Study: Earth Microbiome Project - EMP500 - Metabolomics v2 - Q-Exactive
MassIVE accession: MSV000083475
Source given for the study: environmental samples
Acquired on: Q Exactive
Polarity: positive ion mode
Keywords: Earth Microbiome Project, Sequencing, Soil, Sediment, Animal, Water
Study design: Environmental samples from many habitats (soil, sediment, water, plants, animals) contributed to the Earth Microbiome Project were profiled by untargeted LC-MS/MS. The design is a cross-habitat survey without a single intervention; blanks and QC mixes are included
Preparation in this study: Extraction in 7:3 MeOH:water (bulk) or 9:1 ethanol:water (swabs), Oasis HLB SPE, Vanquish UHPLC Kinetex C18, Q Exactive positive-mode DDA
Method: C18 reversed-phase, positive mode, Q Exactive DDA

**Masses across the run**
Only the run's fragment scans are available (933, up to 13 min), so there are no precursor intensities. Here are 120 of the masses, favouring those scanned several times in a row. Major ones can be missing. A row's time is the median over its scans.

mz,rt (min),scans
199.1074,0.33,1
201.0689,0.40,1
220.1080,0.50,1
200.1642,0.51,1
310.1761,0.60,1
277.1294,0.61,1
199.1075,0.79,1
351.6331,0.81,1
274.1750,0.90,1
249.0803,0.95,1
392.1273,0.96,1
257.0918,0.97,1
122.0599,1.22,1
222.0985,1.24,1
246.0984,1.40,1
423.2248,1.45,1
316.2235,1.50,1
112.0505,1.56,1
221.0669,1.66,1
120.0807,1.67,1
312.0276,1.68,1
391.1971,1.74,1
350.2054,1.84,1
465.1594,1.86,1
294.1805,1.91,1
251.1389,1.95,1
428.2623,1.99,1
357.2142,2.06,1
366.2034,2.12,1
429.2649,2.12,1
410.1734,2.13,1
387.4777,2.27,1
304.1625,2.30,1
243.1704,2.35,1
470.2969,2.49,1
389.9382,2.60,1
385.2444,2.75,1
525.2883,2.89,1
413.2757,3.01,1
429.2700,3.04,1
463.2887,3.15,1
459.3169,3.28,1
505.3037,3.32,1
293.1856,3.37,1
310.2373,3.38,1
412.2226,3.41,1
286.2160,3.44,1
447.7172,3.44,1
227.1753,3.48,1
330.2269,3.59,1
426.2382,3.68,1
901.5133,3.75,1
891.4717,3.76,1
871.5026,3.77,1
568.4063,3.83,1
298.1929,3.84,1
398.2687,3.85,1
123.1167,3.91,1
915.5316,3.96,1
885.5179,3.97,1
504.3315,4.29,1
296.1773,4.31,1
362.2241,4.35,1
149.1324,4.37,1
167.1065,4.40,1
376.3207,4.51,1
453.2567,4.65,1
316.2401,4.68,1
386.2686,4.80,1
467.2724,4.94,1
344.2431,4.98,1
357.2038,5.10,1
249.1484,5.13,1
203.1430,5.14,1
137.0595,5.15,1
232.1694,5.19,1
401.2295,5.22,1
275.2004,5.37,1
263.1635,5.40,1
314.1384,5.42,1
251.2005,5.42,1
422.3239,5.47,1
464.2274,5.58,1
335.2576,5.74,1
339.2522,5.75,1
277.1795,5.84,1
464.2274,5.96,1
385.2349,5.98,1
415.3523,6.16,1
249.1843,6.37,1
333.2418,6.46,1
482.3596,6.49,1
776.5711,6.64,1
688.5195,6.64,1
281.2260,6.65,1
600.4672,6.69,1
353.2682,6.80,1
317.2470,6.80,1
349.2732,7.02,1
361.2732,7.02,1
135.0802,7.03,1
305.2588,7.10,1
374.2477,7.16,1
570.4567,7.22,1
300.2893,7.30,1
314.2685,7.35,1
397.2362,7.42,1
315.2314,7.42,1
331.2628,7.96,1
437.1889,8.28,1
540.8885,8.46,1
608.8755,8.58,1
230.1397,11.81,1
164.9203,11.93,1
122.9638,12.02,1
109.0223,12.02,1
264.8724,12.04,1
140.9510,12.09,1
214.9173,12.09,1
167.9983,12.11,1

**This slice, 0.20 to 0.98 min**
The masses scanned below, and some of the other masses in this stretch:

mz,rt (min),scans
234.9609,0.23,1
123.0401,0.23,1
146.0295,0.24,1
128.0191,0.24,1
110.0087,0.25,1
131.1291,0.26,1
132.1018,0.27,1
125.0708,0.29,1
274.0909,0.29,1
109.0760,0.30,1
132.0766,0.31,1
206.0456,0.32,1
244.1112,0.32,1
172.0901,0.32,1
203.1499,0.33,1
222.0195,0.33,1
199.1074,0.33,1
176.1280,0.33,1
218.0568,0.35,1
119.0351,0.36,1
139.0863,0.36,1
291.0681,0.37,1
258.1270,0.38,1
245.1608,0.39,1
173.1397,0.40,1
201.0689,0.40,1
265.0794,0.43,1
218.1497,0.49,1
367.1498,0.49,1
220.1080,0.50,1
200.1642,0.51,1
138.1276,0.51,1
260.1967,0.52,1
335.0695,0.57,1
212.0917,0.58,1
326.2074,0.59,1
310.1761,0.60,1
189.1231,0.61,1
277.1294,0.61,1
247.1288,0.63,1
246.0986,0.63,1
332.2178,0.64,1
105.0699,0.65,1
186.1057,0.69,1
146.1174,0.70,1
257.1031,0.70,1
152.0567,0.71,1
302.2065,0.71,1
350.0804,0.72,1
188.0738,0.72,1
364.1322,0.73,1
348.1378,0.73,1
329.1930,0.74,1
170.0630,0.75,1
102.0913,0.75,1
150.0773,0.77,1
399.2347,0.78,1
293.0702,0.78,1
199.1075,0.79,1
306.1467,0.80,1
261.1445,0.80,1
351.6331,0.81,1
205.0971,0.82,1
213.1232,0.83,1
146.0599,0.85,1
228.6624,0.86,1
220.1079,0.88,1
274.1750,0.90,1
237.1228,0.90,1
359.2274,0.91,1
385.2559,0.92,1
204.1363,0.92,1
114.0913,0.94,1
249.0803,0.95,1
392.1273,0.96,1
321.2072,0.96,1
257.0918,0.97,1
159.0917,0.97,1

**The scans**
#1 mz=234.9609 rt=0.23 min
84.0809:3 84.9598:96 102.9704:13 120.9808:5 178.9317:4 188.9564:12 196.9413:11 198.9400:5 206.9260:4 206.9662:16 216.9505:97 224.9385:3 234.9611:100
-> Reads as inorganic or metal-containing ion.

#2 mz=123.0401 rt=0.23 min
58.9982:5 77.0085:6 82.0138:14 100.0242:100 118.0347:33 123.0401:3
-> Probably not a sample metabolite as such: magnesium adduct ion, MgC4H7N2O+.

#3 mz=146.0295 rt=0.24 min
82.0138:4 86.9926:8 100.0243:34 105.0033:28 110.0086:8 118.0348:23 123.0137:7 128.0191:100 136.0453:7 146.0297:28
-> Probably not a sample metabolite as such: magnesium adduct ion, MgC3H8NO4+.

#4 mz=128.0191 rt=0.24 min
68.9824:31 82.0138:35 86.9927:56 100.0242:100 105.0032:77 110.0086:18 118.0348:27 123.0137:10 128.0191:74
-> Probably not a sample metabolite as such: magnesium adduct ion, MgC3H6NO3+.

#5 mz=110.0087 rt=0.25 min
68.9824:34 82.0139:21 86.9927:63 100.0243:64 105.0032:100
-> Probably not a sample metabolite as such: magnesium adduct ion, MgC3H4NO2+.

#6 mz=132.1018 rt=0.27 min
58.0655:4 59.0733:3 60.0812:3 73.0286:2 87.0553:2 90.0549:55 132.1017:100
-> C6H14NO2+; most likely C6H13NO2 as [M+H]+. No structure assigned.
Peak formulas, by exact mass:
- 58.0655 C3H8N+ (C3H6O2 lost)
- 60.0812 C3H10N+ (C3H4O2 lost)
- 90.0549 C3H8NO2+ (C3H6 lost)
- 132.1017 C6H14NO2+ (precursor)

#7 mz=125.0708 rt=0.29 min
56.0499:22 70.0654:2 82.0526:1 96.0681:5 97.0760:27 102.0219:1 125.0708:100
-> C6H9N2O+; most likely C6H8N2O as [M+H]+. No structure assigned.
Peak formulas, by exact mass:
- 56.0499 C3H6N+ (C3H3NO lost)
- 70.0654 C4H8N+ (C2HNO lost)
- 97.0760 C5H9N2+ (CO lost)
- 125.0708 C6H9N2O+ (precursor)

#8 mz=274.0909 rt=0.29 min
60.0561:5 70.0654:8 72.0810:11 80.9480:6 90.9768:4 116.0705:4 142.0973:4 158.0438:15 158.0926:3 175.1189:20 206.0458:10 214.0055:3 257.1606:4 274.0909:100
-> Ion formula C10H13N5NaO3+; adduct and structure open. Another ion of the same compound would help confirm this.

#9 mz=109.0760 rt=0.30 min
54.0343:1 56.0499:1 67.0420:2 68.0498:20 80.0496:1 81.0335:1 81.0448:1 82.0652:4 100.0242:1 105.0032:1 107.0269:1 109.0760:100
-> Ion formula C6H9N2+; adduct and structure open.
Peak formulas, by exact mass:
- 68.0498 C4H6N+ (C2H3N lost)
- 80.0496 C5H6N+ (CH3N lost)
- 81.0448 C4H5N2+ (C2H4 lost)
- 82.0652 C5H8N+ (HCN lost)
- 109.0760 C6H9N2+ (precursor)

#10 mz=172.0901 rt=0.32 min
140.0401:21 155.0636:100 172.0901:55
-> C7H14N3S+; most likely C7H13N3S as [M+H]+. No structure assigned.
Ranked candidates for C7H13N3S [M+H]+:
- 15% CSc1c(CCN)ncn1C (in silico)
- 9% 2-(3-methyl-2-methylsulfanylimidazol-4-yl)ethanamine, CSc1ncc(CCN)n1C
- 3% CSc1nc(CCN)cn1C (in silico)
- 3% CSc1ncn(C)c1CCN (in silico)
- 70% something else
Peak formulas, by exact mass:
- 140.0401 C6H8N2S+•
- 155.0636 C7H11N2S+ (NH3 lost)
- 172.0901 C7H14N3S+ (precursor)

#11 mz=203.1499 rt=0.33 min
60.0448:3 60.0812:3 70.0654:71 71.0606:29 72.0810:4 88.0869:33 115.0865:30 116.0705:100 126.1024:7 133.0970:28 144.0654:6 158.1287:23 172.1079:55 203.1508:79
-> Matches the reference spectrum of Symmetric dimethylarginine. Formula C8H18N4O2, ion [M+H]+, structure O=C(O)C(N)CCCNC(=NC)NC. The spectrum does not separate it from N,N-dimethylarginine (CN(C)C(=N)NCCCC(N)C(=O)O). (Carboxylic acids and derivatives).
Peak formulas, by exact mass:
- 70.0654 C4H8N+ (C4H11N3O2 lost)
- 71.0606 C3H7N2+ (C5H12N2O2 lost)
- 72.0810 C4H10N+ (C4H9N3O2 lost)
- 88.0869 C3H10N3+ (C5H9NO2 lost)
- 115.0865 C5H11N2O+ (C3H8N2O lost)
- 116.0705 C5H10NO2+ (C3H9N3 lost)
- 126.1024 C6H12N3+ (C2H7NO2 lost)
- 133.0970 C5H13N2O2+ (C3H6N2 lost)
- 158.1287 C7H16N3O+ (CH3NO lost)
- 172.1079 C7H14N3O2+ (CH5N lost)
- 203.1508 C8H19N4O2+ (precursor)

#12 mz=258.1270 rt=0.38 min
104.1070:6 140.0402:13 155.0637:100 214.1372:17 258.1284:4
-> C11H20N3O2S+ fits the precursor's mass; [M+H]+ of C11H19N3O2S. Structure not assigned.
Peak formulas, by exact mass:
- 104.1070 C5H14NO+ (C6H6N2OS lost)
- 140.0402 C6H8N2S+•
- 155.0637 C7H11N2S+ (C4H9NO2 lost)
- 214.1372 C10H20N3S+ (CO2 lost)
- 258.1284 C11H20N3O2S+ (precursor)

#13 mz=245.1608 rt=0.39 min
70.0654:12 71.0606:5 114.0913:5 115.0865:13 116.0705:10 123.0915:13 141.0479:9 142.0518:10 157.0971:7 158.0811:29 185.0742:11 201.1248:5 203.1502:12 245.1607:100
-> C10H21N4O3+; most likely C10H20N4O3 as [M+H]+. No structure assigned.
Ranked candidates for C10H20N4O3 [M+H]+:
- 10% CC(=O)NC(CCCNC(=N)N(C)C)C(=O)O (in silico)
- 4% CN=C(NC)NCCCC(NC(C)=O)C(=O)O (in silico)
- 86% something else
Peak formulas, by exact mass:
- 70.0654 C4H8N+ (C6H13N3O3 lost)
- 71.0606 C3H7N2+ (C7H14N2O3 lost)
- 114.0913 C6H12NO+ (C4H9N3O2 lost)
- 115.0865 C5H11N2O+ (C5H10N2O2 lost)
- 116.0705 C5H10NO2+ (C5H11N3O lost)
- 123.0915 C7H11N2+ (C3H10N2O3 lost)
- 157.0971 C7H13N2O2+ (C3H8N2O lost)
- 158.0811 C7H12NO3+ (C3H9N3 lost)
- 203.1502 C8H19N4O2+ (C2H2O lost)
- 245.1607 C10H21N4O3+ (precursor)

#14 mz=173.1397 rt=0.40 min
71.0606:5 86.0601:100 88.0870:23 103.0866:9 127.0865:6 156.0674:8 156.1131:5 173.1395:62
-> C7H17N4O+; most likely C7H16N4O as [M+H]+. No structure assigned.
Ranked candidates for C7H16N4O [M+H]+:
- 10% N-[2-[(N,N'-dimethylcarbamimidoyl)amino]ethyl]acetamide, CN=C(NC)NCCNC(C)=O
- 90% something else
Peak formulas, by exact mass:
- 71.0606 C3H7N2+ (C4H10N2O lost)
- 86.0601 C4H8NO+ (C3H9N3 lost)
- 88.0870 C3H10N3+ (C4H7NO lost)
- 103.0866 C4H11N2O+ (C3H6N2 lost)
- 127.0865 C6H11N2O+ (CH6N2 lost)
- 156.1131 C7H14N3O+ (NH3 lost)
- 173.1395 C7H17N4O+ (precursor)

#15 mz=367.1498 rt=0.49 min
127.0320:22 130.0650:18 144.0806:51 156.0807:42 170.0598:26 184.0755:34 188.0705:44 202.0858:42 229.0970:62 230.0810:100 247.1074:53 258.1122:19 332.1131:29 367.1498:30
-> Precursor loses H2O + NH3 to 332.1131. Formula candidates: C17H23N2O7+, score 0.93. Top candidate: [M+H]+ of C17H22N2O7. Under C17H23N2O7+: fragment formulas: 332.1131 C17H18NO6+, 258.1122 C15H16NO3+, 247.1074 C13H15N2O3+, 230.0810 C13H12NO3+, 229.0970 C13H13N2O2+, 202.0858 C12H12NO2+, 188.0705 C11H10NO2+, 184.0755 C12H10NO+, 170.0598 C11H8NO+, 156.0807 C11H10N+, 144.0806 C10H10N+, 130.0650 C9H8N+.

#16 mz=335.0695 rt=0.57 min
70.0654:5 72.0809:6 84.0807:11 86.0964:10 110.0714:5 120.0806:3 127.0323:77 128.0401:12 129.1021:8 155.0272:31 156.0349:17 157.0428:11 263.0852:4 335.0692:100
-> C15H15N2O5S+ fits the precursor's mass; [M+H]+ of C15H14N2O5S. Structure not assigned.
Peak formulas, by exact mass:
- 70.0654 C4H8N+
- 84.0807 C5H10N+
- 120.0806 C8H10N+
- 127.0323 C5H7N2S+
- 155.0272 C6H7N2OS+ (C9H8O4 lost)
- 156.0349 C6H8N2OS+•
- 157.0428 C6H9N2OS+ (C9H6O4 lost)
- 263.0852 C13H15N2O2S+ (C2O3 lost)
- 335.0692 C15H15N2O5S+ (precursor)

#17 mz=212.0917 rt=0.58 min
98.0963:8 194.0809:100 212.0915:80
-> C10H14NO4+; most likely C10H13NO4 as [M+H]+. No structure assigned.
Ranked candidates for C10H13NO4 [M+H]+:
- 26% 6-Maleimidocaproic acid, O=C(O)CCCCCN1C(=O)C=CC1=O
- 8% 5,5-diethyl-4-hydroxy-6-oxopyridine-3-carboxylic acid, CCC1(CC)C(=O)N=CC(C(=O)O)=C1O
- 7% CN1CC(C)(C)Oc2c1coc2C(=O)O
- 59% something else
Peak formulas, by exact mass:
- 98.0963 C6H12N+ (C4H2O4 lost)
- 194.0809 C10H12NO3+ (H2O lost)
- 212.0915 C10H14NO4+ (precursor)

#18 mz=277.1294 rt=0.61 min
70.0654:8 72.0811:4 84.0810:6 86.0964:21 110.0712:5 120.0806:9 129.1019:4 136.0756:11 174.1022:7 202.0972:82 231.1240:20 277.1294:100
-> C13H17N4O3+; most likely C13H16N4O3 as [M+H]+. No structure assigned.
Peak formulas, by exact mass:
- 70.0654 C4H8N+
- 72.0811 C4H10N+
- 84.0810 C5H10N+ (C8H7N3O3 lost)
- 86.0964 C5H12N+ (C8H5N3O3 lost)
- 110.0712 C5H8N3+ (C8H9NO3 lost)
- 120.0806 C8H10N+ (C5H7N3O3 lost)
- 129.1019 C6H13N2O+ (C7H4N2O2 lost)
- 136.0756 C8H10NO+ (C5H7N3O2 lost)
- 174.1022 C10H12N3+ (C3H5NO3 lost)
- 202.0972 C11H12N3O+ (C2H5NO2 lost)
- 231.1240 C12H15N4O+ (CH2O2 lost)
- 277.1294 C13H17N4O3+ (precursor)

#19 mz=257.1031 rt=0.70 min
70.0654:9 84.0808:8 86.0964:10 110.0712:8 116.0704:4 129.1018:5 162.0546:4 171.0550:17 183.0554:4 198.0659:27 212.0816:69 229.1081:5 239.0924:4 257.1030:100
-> Ion formula C13H13N4O2+; adduct and structure open.
Peak formulas, by exact mass:
- 70.0654 C4H8N+ (C9H5N3O2 lost)
- 110.0712 C5H8N3+ (C8H5NO2 lost)
- 162.0546 C9H8NO2+ (C4H5N3 lost)
- 171.0550 C10H7N2O+ (C3H6N2O lost)
- 183.0554 C11H7N2O+ (C2H6N2O lost)
- 198.0659 C11H8N3O+ (C2H5NO lost)
- 212.0816 C12H10N3O+ (CH3NO lost)
- 229.1081 C12H13N4O+ (CO lost)
- 239.0924 C13H11N4O+ (H2O lost)
- 257.1030 C13H13N4O2+ (precursor)

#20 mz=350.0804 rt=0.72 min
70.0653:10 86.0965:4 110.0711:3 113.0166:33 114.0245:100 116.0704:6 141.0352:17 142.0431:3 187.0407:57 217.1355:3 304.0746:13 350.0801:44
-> C15H16N3O5S+ fits the precursor's mass; [M+H]+ of C15H15N3O5S. Structure not assigned.
Peak formulas, by exact mass:
- 70.0653 C4H8N+
- 113.0166 C4H5N2S+
- 116.0704 C5H10NO2+
- 141.0352 C5H7N3S+•
- 304.0746 C14H14N3O3S+ (CH2O2 lost)
- 350.0801 C15H16N3O5S+ (precursor)

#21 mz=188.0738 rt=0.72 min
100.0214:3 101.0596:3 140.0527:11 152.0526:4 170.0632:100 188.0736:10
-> C8H14NO2S+; most likely C8H13NO2S as [M+H]+. No structure assigned. Likely class: Azoles.
Peak formulas, by exact mass:
- 140.0527 C7H10NS+ (CH4O2 lost)
- 152.0526 C8H10NS+ (2 H2O lost)
- 170.0632 C8H12NOS+ (H2O lost)
- 188.0736 C8H14NO2S+ (precursor)

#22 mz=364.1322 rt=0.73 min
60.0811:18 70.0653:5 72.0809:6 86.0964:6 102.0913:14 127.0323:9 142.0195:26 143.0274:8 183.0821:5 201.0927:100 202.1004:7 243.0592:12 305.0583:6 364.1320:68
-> Tentative composition C17H22N3O4S+.
Peak formulas, by exact mass:
- 60.0811 C3H10N+
- 70.0653 C4H8N+
- 72.0809 C4H10N+
- 86.0964 C5H12N+
- 102.0913 C5H12NO+
- 127.0323 C5H7N2S+
- 142.0195 C5H6N2OS+•
- 143.0274 C5H7N2OS+
- 202.1004 C8H16N3OS+ (C9H6O3 lost)
- 243.0592 C13H11N2OS+ (C4H11NO3 lost)
- 305.0583 C14H13N2O4S+ (C3H9N lost)
- 364.1320 C17H22N3O4S+ (precursor)

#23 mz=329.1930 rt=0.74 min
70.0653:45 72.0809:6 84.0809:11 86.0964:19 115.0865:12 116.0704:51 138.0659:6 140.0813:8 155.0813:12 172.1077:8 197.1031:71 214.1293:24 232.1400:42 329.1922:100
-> C13H25N6O4+; most likely C13H24N6O4 as [M+H]+. No structure assigned. Likely class: Polypeptides.
Peak formulas, by exact mass:
- 70.0653 C4H8N+
- 72.0809 C4H10N+
- 84.0809 C5H10N+
- 86.0964 C5H12N+
- 115.0865 C5H11N2O+
- 116.0704 C5H10NO2+
- 138.0659 C6H8N3O+ (C7H17N3O3 lost)
- 140.0813 C6H10N3O+ (C7H15N3O3 lost)
- 155.0813 C7H11N2O2+ (C6H14N4O2 lost)
- 172.1077 C7H14N3O2+ (C6H11N3O2 lost)
- 197.1031 C8H13N4O2+ (C5H12N2O2 lost)
- 214.1293 C8H16N5O2+ (C5H9NO2 lost)
- 232.1400 C8H18N5O3+ (C5H7NO lost)
- 329.1922 C13H25N6O4+ (precursor)

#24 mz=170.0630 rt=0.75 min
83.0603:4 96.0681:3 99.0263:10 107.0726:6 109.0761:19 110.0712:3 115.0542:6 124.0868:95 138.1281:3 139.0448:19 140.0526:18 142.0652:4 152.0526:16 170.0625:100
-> Elutes with scan 21, and together they fit one molecule, C8H13NO2S, as [M+H]+ there and [M+H-H2O]+ here. The ion is then C8H12NOS+.

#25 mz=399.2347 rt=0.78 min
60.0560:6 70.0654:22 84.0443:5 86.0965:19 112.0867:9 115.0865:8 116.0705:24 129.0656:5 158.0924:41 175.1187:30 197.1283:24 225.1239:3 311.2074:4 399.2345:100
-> C17H31N6O5+; most likely C17H30N6O5 as [M+H]+. No structure assigned. Likely class: Polypeptides.
Ranked candidates for C17H30N6O5 [M+H]+:
- 45% CC(C)CC(NC(=O)C1CCC(=O)N1)C(=O)NC(CCCN=C(N)N)C(=O)O
- 12% Pyroglutamylisoleucylarginine, CCC(C)C(NC(=O)C1CCC(=O)N1)C(=O)NC(CCCN=C(N)N)C(=O)O
- 43% something else
Peak formulas, by exact mass:
- 70.0654 C4H8N+
- 84.0443 C4H6NO+
- 86.0965 C5H12N+
- 112.0867 C5H10N3+
- 115.0865 C5H11N2O+
- 116.0705 C5H10NO2+
- 129.0656 C5H9N2O2+
- 158.0924 C6H12N3O2+
- 175.1187 C6H15N4O2+
- 197.1283 C10H17N2O2+
- 225.1239 C11H17N2O3+ (C6H14N4O2 lost)
- 311.2074 C15H27N4O3+ (C2H4N2O2 lost)
- 399.2345 C17H31N6O5+ (precursor)

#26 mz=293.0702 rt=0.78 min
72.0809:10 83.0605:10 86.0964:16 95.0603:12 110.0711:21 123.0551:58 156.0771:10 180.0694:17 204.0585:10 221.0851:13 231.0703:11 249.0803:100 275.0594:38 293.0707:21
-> C12H13N4O3S+; most likely C12H12N4O3S as [M+H]+. No structure assigned.
Peak formulas, by exact mass:
- 83.0605 C4H7N2+
- 95.0603 C5H7N2+ (C7H6N2O3S lost)
- 110.0711 C5H8N3+ (C7H5NO3S lost)
- 123.0551 C6H7N2O+ (C6H6N2O2S lost)
- 156.0771 C6H10N3O2+ (C6H3NOS lost)
- 204.0585 C10H10N3S+ (C2H3NO3 lost)
- 221.0851 C10H13N4S+ (C2O3 lost)
- 231.0703 C11H11N4S+ (CH2O3 lost)
- 249.0803 C11H13N4OS+ (CO2 lost)
- 275.0594 C12H11N4O2S+ (H2O lost)
- 293.0707 C12H13N4O3S+ (precursor)

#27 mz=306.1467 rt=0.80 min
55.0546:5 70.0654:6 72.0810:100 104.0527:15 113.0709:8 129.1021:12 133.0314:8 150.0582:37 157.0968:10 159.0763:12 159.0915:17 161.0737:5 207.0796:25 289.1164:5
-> C12H24N3O4S+; most likely C12H23N3O4S as [M+H]+. No structure assigned. Likely class: Carboxylic acids and derivatives.
Ranked candidates for C12H23N3O4S [M+H]+:
- 23% Val-Gly-Met, CSCCC(NC(=O)CNC(=O)C(N)C(C)C)C(=O)O
- 10% Gly-Val-Met, CSCCC(NC(=O)C(NC(=O)CN)C(C)C)C(=O)O
- 67% something else
Peak formulas, by exact mass:
- 55.0546 C4H7+
- 70.0654 C4H8N+
- 72.0810 C4H10N+
- 104.0527 C4H10NS+
- 113.0709 C5H9N2O+ (C7H15NO3S lost)
- 129.1021 C6H13N2O+ (C6H11NO3S lost)
- 133.0314 C5H9O2S+ (C7H15N3O2 lost)
- 150.0582 C5H12NO2S+ (C7H12N2O2 lost)
- 157.0968 C7H13N2O2+ (C5H11NO2S lost)
- 159.0763 C6H11N2O3+ (C6H13NOS lost)
- 159.0915 C10H11N2+
- 161.0737 C6H13N2OS+ (C6H11NO3 lost)
- 207.0796 C7H15N2O3S+ (C5H9NO lost)

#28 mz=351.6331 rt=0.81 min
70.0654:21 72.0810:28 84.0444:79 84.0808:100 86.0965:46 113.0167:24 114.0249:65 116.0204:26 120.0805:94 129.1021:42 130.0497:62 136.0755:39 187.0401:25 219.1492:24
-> By mass alone: 136.0755 C8H10NO+, 130.0497 C5H8NO3+, 129.1021 C6H13N2O+, 120.0805 C8H10N+, 86.0965 C5H12N+, 84.0808 C5H10N+, 84.0444 C4H6NO+, 72.0810 C4H10N+, 70.0654 C4H8N+. Possible markers: 136.0755 (tyrosine immonium), 120.0805 (phenylalanine immonium), 86.0965 (leucine or isoleucine immonium).

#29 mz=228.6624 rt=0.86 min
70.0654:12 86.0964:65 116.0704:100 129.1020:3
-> Unassigned.

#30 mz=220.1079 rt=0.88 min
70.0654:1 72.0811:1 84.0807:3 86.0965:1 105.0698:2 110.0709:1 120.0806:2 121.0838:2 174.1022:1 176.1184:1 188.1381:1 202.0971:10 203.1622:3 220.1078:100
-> Ion formula C11H14N3O2+; adduct and structure open.
Ranked candidates for C11H15N3O3 [M+H-H2O]+:
- 7% CC(C)=CC(=O)NC(Cc1cnc[nH]1)C(=O)O
- 5% CC=C(C)C(=O)NC(Cc1cnc[nH]1)C(=O)O
- 4% O=C(NC(Cc1cnc[nH]1)C(=O)O)C1CCC1
- 3% 3-(1H-imidazol-5-yl)-2-(pent-4-enoylamino)propanoic acid, C=CCCC(=O)NC(Cc1cnc[nH]1)C(=O)O
- 81% something else
Peak formulas, by exact mass:
- 70.0654 C4H8N+ (C7H6N2O2 lost)
- 72.0811 C4H10N+ (C7H4N2O2 lost)
- 84.0807 C5H10N+ (C6H4N2O2 lost)
- 105.0698 C8H9+ (C3H5N3O2 lost)
- 110.0709 C5H8N3+ (C6H6O2 lost)
- 120.0806 C8H10N+ (C3H4N2O2 lost)
- 174.1022 C10H12N3+ (CH2O2 lost)
- 176.1184 C10H14N3+ (CO2 lost)
- 202.0971 C11H12N3O+ (H2O lost)
- 220.1078 C11H14N3O2+ (precursor)

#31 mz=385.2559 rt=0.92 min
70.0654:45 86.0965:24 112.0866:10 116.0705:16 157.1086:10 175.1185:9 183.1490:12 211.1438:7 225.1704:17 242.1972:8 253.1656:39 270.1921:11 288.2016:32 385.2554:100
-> C17H33N6O4+; most likely C17H32N6O4 as [M+H]+. No structure assigned.
Peak formulas, by exact mass:
- 70.0654 C4H8N+
- 86.0965 C5H12N+
- 112.0866 C5H10N3+
- 116.0705 C5H10NO2+
- 157.1086 C6H13N4O+
- 175.1185 C6H15N4O2+
- 183.1490 C10H19N2O+
- 211.1438 C11H19N2O2+ (C6H14N4O2 lost)
- 225.1704 C11H21N4O+ (C6H12N2O3 lost)
- 242.1972 C11H24N5O+ (C6H9NO3 lost)
- 253.1656 C12H21N4O2+ (C5H12N2O2 lost)
- 270.1921 C12H24N5O2+ (C5H9NO2 lost)
- 385.2554 C17H33N6O4+ (precursor)

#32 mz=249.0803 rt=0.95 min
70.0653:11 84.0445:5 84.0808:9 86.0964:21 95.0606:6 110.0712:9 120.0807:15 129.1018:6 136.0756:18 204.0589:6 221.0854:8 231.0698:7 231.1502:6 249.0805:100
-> Ion C11H13N4OS+; neutral C11H12N4OS, RDBE 8; structure open.
Peak formulas, by exact mass:
- 70.0653 C4H8N+ (C7H5N3OS lost)
- 84.0445 C4H6NO+ (C7H7N3S lost)
- 84.0808 C5H10N+ (C6H3N3OS lost)
- 95.0606 C5H7N2+ (C6H6N2OS lost)
- 110.0712 C5H8N3+ (C6H5NOS lost)
- 120.0807 C8H10N+ (C3H3N3OS lost)
- 136.0756 C8H10NO+ (C3H3N3S lost)
- 204.0589 C10H10N3S+ (CH3NO lost)
- 221.0854 C10H13N4S+ (CO lost)
- 231.0698 C11H11N4S+ (H2O lost)
- 249.0805 C11H13N4OS+ (precursor)

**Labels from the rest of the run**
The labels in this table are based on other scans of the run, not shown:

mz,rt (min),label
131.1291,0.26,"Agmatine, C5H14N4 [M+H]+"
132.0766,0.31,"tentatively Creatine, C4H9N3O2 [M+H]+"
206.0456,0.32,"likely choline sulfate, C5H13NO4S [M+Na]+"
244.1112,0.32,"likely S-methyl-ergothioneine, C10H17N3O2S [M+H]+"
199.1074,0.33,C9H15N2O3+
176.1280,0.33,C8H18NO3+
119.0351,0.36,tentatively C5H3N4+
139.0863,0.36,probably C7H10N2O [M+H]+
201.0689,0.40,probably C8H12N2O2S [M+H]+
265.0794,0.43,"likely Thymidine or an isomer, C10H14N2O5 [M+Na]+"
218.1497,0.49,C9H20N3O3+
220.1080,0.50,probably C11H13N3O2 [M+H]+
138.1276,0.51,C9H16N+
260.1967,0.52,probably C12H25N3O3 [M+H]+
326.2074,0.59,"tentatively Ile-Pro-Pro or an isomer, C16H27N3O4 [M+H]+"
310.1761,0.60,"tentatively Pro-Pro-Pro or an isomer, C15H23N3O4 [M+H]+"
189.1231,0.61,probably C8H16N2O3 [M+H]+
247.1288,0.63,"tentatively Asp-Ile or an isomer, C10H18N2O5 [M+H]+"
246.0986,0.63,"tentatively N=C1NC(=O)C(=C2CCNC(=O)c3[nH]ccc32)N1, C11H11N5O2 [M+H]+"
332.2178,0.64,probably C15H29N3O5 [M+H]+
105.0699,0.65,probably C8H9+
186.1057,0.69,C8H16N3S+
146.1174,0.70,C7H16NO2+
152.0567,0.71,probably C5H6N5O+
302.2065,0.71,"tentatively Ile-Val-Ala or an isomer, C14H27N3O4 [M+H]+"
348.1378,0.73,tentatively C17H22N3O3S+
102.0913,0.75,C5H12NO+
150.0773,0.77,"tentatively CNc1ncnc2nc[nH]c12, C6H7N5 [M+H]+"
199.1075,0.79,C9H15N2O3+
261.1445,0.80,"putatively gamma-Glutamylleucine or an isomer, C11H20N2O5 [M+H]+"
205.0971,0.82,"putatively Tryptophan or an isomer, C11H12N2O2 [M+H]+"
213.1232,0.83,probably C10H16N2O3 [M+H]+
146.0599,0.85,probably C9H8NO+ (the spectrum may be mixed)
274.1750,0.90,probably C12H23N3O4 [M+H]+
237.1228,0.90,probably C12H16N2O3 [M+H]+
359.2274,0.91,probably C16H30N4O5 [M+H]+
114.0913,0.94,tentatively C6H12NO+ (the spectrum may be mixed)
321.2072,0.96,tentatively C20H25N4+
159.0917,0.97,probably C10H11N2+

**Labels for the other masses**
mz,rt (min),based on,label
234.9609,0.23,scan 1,probably an inorganic or metal-containing ion
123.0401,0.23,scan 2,probably a magnesium adduct ion
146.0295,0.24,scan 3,probably a magnesium adduct ion
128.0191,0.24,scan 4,probably a magnesium adduct ion
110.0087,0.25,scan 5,probably a magnesium adduct ion
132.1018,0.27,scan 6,probably C6H13NO2 [M+H]+
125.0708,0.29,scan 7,probably C6H8N2O [M+H]+
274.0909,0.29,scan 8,probably C10H13N5NaO3+
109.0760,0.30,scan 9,C6H9N2+
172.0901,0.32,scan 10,probably C7H13N3S [M+H]+
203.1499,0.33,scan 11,"putatively Symmetric dimethylarginine or an isomer, C8H18N4O2 [M+H]+"
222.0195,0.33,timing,probably [M+K]+ of the molecule that gives 206.0456 (likely choline sulfate)
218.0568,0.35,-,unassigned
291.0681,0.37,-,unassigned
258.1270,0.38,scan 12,probably C11H19N3O2S [M+H]+
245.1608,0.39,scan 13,probably C10H20N4O3 [M+H]+
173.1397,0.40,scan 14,probably C7H16N4O [M+H]+
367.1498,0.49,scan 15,unassigned
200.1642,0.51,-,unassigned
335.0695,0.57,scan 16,probably C15H14N2O5S [M+H]+
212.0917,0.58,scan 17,probably C10H13NO4 [M+H]+
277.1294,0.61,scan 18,probably C13H16N4O3 [M+H]+
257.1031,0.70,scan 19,C13H13N4O2+
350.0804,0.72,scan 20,probably C15H15N3O5S [M+H]+
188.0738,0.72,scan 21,probably C8H13NO2S [M+H]+
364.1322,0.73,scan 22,tentatively C17H22N3O4S+
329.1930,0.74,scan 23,probably C13H24N6O4 [M+H]+
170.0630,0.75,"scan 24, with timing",probably [M+H-H2O]+ of the molecule that gives 188.0738 (C8H13NO2S)
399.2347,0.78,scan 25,probably C17H30N6O5 [M+H]+
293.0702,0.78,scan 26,probably C12H12N4O3S [M+H]+
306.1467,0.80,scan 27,probably C12H23N3O4S [M+H]+
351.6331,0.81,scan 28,unassigned
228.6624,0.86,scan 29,unassigned
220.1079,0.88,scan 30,C11H14N3O2+
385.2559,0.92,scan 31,probably C17H32N6O4 [M+H]+
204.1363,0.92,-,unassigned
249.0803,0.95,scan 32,C11H13N4OS+
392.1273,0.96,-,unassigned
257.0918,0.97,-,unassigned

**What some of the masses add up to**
- At 0.32 min, 2 masses probably come from one molecule, likely choline sulfate (C5H13NO4S): 206.0456 [M+Na]+ and 222.0195 [M+K]+.
- At 0.72 min, 2 masses probably come from one molecule, C8H13NO2S: 188.0738 [M+H]+ and 170.0630 [M+H-H2O]+.